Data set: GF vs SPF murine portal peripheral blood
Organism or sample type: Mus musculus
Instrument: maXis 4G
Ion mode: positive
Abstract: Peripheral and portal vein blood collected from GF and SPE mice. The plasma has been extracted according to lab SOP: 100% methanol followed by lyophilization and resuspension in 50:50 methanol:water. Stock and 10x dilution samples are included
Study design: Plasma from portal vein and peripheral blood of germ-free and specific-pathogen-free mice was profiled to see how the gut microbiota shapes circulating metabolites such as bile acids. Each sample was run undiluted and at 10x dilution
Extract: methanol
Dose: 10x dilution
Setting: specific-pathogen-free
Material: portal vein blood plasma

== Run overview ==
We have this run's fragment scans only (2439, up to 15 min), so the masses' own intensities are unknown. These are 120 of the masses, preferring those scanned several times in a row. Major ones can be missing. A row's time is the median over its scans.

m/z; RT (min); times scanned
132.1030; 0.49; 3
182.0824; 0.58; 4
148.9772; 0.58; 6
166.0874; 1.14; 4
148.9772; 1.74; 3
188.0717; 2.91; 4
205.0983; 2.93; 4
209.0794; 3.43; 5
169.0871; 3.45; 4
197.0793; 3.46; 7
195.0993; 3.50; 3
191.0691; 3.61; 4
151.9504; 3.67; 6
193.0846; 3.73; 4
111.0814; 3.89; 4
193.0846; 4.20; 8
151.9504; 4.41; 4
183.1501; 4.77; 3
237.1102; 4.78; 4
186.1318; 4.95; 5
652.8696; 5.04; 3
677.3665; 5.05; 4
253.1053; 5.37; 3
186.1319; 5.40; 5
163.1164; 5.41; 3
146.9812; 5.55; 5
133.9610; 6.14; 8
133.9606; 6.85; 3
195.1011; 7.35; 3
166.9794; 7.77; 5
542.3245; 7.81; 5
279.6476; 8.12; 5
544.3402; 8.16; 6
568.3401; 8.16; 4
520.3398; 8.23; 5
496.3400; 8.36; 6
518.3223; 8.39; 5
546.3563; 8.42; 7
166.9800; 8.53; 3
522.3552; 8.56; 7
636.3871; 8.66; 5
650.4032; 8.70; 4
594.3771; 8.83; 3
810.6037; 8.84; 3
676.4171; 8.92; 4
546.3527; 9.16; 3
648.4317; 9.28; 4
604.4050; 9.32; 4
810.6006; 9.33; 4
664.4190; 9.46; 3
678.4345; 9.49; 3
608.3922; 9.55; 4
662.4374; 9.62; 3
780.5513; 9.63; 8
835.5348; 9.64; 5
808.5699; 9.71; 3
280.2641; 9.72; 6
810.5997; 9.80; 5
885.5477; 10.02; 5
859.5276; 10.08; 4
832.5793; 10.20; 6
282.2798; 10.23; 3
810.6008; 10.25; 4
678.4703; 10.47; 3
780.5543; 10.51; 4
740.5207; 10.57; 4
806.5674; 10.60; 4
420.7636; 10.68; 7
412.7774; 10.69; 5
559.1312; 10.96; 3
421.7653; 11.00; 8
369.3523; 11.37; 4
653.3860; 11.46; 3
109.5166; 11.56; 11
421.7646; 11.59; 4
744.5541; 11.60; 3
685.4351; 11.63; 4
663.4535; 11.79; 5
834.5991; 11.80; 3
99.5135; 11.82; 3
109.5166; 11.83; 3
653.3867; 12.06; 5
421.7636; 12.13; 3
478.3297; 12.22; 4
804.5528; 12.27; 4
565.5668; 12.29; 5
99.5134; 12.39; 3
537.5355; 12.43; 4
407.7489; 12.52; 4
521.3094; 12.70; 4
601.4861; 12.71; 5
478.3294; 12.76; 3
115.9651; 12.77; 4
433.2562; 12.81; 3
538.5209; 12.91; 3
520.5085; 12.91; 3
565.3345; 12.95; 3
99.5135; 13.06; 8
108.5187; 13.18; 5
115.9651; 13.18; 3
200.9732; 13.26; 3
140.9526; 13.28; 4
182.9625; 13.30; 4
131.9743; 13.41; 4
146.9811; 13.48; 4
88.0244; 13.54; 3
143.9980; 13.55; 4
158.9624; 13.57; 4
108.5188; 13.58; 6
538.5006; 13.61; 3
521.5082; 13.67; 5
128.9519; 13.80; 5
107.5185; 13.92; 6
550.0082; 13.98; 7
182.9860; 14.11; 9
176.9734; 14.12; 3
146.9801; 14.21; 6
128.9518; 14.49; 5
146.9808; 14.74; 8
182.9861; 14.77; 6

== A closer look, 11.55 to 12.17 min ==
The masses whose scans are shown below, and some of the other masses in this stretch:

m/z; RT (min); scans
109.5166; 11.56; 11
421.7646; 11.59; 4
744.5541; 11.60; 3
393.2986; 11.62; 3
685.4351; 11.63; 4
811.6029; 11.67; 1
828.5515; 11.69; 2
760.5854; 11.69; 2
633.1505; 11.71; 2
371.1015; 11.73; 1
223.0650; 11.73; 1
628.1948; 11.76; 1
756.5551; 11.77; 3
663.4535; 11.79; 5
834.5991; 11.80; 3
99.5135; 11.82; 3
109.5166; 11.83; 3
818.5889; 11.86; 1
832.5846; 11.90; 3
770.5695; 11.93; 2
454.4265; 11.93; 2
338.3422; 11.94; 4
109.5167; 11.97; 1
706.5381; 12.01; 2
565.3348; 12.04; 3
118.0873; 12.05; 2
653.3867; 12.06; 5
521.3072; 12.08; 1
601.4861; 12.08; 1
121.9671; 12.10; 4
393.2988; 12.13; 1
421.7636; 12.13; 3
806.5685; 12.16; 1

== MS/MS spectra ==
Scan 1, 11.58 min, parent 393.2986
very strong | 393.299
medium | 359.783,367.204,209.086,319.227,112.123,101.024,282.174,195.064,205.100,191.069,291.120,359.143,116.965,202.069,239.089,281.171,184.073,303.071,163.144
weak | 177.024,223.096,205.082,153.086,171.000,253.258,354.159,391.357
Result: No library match. Formula: undetermined.

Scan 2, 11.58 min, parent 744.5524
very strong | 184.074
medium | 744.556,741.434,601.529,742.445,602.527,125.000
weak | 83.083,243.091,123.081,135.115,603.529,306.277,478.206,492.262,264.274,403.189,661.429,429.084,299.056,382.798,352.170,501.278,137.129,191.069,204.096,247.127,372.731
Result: Tentative composition C41H79NO8P+. Confidence 0.86. Class: Glycerophospholipids.
Peaks: 125.000 C2H6O4P+; 184.074 C5H15NO4P+; 602.527 C35H73NO4P+ (loss of C6H6O4); 744.556 C41H79NO8P+ (precursor)

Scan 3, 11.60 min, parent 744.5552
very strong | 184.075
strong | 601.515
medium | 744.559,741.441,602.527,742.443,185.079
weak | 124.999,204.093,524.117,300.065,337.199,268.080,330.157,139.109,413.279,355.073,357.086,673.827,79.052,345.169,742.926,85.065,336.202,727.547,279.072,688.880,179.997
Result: Ion formula C41H79NO8P+; adduct and structure open. Confidence 0.99. Class: Glycerophospholipids.
Peaks: 184.075 C5H15NO4P+; 602.527 C35H73NO4P+ (loss of C6H6O4); 744.559 C41H79NO8P+ (precursor)

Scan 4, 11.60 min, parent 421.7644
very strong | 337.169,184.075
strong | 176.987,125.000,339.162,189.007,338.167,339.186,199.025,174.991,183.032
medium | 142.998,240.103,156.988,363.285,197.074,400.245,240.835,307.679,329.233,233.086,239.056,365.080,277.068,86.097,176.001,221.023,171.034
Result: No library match. Formula: undetermined.

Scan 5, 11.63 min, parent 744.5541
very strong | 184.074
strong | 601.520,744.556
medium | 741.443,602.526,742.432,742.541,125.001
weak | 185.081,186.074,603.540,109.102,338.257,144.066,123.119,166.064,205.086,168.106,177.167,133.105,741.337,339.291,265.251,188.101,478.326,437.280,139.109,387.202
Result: Ion formula C41H79NO8P+; adduct and structure open. Confidence 0.99. Class: Glycerophospholipids.
Peaks: 125.001 C2H6O4P+; 184.074 C5H15NO4P+; 185.081 C9H13O4+; 601.520 C39H69O4+; 744.556 C41H79NO8P+ (precursor)

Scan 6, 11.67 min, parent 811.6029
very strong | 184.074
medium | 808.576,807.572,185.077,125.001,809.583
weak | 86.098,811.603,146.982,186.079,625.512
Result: Lipid PC 38:4 (C46H84NO8P, [M+H]+); chains and positions are not fixed. What was isolated is the M+1 isotope of that ion. Confidence 0.90.

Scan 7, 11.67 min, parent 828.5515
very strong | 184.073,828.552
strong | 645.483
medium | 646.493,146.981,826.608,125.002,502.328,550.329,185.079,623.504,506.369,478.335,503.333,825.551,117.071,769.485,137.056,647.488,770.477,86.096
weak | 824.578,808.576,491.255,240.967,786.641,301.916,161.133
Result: Tentative composition C46H80NNaO8P+.

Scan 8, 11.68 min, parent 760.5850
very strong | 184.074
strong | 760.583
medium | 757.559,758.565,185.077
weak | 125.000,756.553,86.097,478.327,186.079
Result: phosphatidylcholine; PC 34:1; C42H82NO8P; [M+H]+. Only the total of carbons and double bonds is known.
Peaks: 184.074 C5H15NO4P+; 760.583 C42H83NO8P+ (precursor)

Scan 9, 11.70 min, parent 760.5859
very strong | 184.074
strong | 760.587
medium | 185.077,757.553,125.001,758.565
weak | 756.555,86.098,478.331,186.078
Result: PC 34:1, C42H82NO8P, [M+H]+; phosphatidylcholine by its class-specific fragments.
Peaks: 125.001 C2H6O4P+; 184.074 C5H15NO4P+; 760.587 C42H83NO8P+ (precursor)

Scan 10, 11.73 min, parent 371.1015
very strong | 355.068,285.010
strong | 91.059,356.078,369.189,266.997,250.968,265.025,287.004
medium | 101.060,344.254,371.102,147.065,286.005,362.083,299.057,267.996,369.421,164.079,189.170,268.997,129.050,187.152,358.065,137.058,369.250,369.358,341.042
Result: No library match. Formula: undetermined.

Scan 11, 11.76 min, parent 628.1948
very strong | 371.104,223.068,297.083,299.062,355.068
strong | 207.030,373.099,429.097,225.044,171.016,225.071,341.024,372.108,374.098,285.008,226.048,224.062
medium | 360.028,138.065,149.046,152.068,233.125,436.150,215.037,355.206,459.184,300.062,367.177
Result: Reads as siloxane background ion. This scan alone may not settle the call. Confidence 0.93.

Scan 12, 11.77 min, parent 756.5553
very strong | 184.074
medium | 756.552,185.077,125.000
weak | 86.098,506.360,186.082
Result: PC 34:3, C42H78NO8P, [M+H]+; phosphatidylcholine by its class-specific fragments. Only the total of carbons and double bonds is known.
Peaks: 125.000 C2H6O4P+; 184.074 C5H15NO4P+; 756.552 C42H79NO8P+ (precursor)

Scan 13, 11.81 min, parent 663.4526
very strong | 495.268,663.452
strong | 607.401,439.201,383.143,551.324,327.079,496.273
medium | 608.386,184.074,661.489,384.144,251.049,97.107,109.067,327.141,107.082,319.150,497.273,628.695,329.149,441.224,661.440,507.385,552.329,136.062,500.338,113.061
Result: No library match. Formula: undetermined.

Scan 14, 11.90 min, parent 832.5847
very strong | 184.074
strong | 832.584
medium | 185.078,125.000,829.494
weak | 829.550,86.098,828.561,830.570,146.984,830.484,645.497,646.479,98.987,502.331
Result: Likely formula C48H82NO8P ([M+H]+, ion C48H83NO8P+). Confidence 0.98. Class: Glycerophospholipids.
Peaks: 125.000 C2H6O4P+; 184.074 C5H15NO4P+; 832.584 C48H83NO8P+ (precursor)

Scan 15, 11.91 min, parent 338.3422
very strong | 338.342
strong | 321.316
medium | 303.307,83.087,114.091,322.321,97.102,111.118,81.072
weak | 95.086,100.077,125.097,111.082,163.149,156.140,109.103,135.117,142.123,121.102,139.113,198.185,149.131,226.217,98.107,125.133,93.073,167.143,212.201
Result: Likely formula C22H43NO ([M+H]+, ion C22H44NO+). Confidence 0.96. Class: Fatty Acyls.
Peaks: 83.087 C6H11+; 95.086 C7H11+; 97.102 C7H13+; 111.082 C7H11O+; 111.118 C8H15+; 114.091 C6H12NO+; 121.102 C9H13+; 125.097 C8H13O+; 125.133 C9H17+; 135.117 C10H15+; 139.113 C9H15O+ (loss of C13H29N); 142.123 C8H16NO+ (loss of C14H28); 156.140 C9H18NO+ (loss of C13H26); 163.149 C12H19+; 212.201 C13H26NO+ (loss of C9H18); 226.217 C14H28NO+ (loss of C8H16); 303.307 C22H39+ (loss of H2O + NH3); 321.316 C22H41O+ (loss of NH3); 338.342 C22H44NO+ (precursor)

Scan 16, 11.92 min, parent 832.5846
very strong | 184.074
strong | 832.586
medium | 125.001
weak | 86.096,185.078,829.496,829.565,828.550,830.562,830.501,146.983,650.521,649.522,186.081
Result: PC 40:7, C48H82NO8P, [M+H]+; phosphatidylcholine by its class-specific fragments. Only the total of carbons and double bonds is known.
Peaks: 125.001 C2H6O4P+; 184.074 C5H15NO4P+; 832.586 C48H83NO8P+ (precursor)

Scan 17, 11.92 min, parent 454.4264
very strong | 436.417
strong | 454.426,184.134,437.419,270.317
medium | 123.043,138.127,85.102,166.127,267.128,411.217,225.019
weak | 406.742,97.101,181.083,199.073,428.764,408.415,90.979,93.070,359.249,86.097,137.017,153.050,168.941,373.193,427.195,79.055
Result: Ion formula C28H56NO3+; adduct and structure open. This scan alone may not settle the call. Confidence 0.93.
Peaks: 79.055 C6H7+; 85.102 C6H13+; 86.097 C5H12N+; 93.070 C7H9+; 97.101 C7H13+; 184.134 C10H18NO2+; 270.317 C18H40N+ (loss of C10H16O3); 436.417 C28H54NO2+ (loss of H2O); 454.426 C28H56NO3+ (precursor)

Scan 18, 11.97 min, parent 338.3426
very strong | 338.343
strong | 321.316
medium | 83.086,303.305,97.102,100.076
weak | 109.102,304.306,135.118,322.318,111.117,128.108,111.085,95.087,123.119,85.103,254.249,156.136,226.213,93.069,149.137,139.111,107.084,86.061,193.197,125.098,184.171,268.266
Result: Likely formula C22H43NO ([M+H]+, ion C22H44NO+). Confidence 0.97. Class: Fatty Acyls.
Peaks: 83.086 C6H11+; 86.061 C4H8NO+; 93.069 C7H9+; 95.087 C7H11+; 97.102 C7H13+; 100.076 C5H10NO+; 109.102 C8H13+; 111.117 C8H15+; 125.098 C8H13O+; 128.108 C7H14NO+; 135.118 C10H15+; 184.171 C11H22NO+ (loss of C11H22); 193.197 C14H25+ (loss of C8H19NO); 254.249 C16H32NO+ (loss of C6H12); 268.266 C17H34NO+ (loss of C5H10); 303.305 C22H39+ (loss of H2O + NH3); 321.316 C22H41O+ (loss of NH3); 338.343 C22H44NO+ (precursor)

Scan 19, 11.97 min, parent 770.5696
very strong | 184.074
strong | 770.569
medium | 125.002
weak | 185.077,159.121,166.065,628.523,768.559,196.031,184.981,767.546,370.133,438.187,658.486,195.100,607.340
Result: Ion formula C43H81NO8P+; adduct and structure open. Confidence 1.00. Class: Glycerophospholipids.
Peaks: 184.074 C5H15NO4P+; 770.569 C43H81NO8P+ (precursor)

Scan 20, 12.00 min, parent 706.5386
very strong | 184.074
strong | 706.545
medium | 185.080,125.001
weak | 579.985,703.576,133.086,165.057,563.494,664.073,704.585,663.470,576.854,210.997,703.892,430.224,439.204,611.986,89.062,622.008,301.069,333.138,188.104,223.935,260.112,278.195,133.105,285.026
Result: phosphatidylcholine; PC 30:0; C38H76NO8P; [M+H]+. Sum composition; the individual chains are not resolved.
Peaks: 125.001 C2H6O4P+; 184.074 C5H15NO4P+; 706.545 C38H77NO8P+ (precursor)

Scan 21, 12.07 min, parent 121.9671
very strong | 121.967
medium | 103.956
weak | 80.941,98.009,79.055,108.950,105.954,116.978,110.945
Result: Reads as inorganic or metal-containing ion. Confidence 0.80.

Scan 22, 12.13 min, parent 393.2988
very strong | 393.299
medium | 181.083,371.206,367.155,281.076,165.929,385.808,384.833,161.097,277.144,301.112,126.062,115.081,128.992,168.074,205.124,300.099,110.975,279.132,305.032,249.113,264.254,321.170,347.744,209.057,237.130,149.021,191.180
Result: Tentative composition C22H42NaO4+. This ion alone may not settle the call.

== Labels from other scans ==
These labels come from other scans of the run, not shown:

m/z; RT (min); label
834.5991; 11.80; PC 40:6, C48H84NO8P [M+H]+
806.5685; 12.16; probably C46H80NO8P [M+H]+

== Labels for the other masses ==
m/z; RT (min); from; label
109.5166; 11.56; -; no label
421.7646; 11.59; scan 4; no label
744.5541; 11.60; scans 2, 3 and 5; tentatively C41H79NO8P+
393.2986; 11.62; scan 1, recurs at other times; no label (perhaps background, or a peak's tail)
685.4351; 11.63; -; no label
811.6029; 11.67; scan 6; perhaps an isotope peak of C46H85NO8P+
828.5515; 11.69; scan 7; tentatively C46H80NNaO8P+
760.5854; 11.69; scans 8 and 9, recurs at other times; PC 34:1, C42H82NO8P [M+H]+ (perhaps background, or a peak's tail)
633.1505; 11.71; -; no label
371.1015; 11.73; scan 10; no label
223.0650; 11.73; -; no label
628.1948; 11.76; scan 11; probably a siloxane background ion
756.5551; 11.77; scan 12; PC 34:3, C42H78NO8P [M+H]+
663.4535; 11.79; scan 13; no label
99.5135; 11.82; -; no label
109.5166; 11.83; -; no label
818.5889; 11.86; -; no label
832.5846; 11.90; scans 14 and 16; PC 40:7, C48H82NO8P [M+H]+
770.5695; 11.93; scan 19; C43H81NO8P+
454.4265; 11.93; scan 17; probably C28H56NO3+
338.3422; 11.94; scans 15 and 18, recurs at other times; probably C22H43NO [M+H]+ (perhaps background, or a peak's tail)
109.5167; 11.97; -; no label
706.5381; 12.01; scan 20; PC 30:0, C38H76NO8P [M+H]+
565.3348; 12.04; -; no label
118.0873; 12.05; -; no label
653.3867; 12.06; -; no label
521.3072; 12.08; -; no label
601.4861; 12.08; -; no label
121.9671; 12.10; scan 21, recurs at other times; probably an inorganic or metal-containing ion (perhaps background, or a peak's tail)
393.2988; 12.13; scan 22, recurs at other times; tentatively C22H42NaO4+ (perhaps background, or a peak's tail)
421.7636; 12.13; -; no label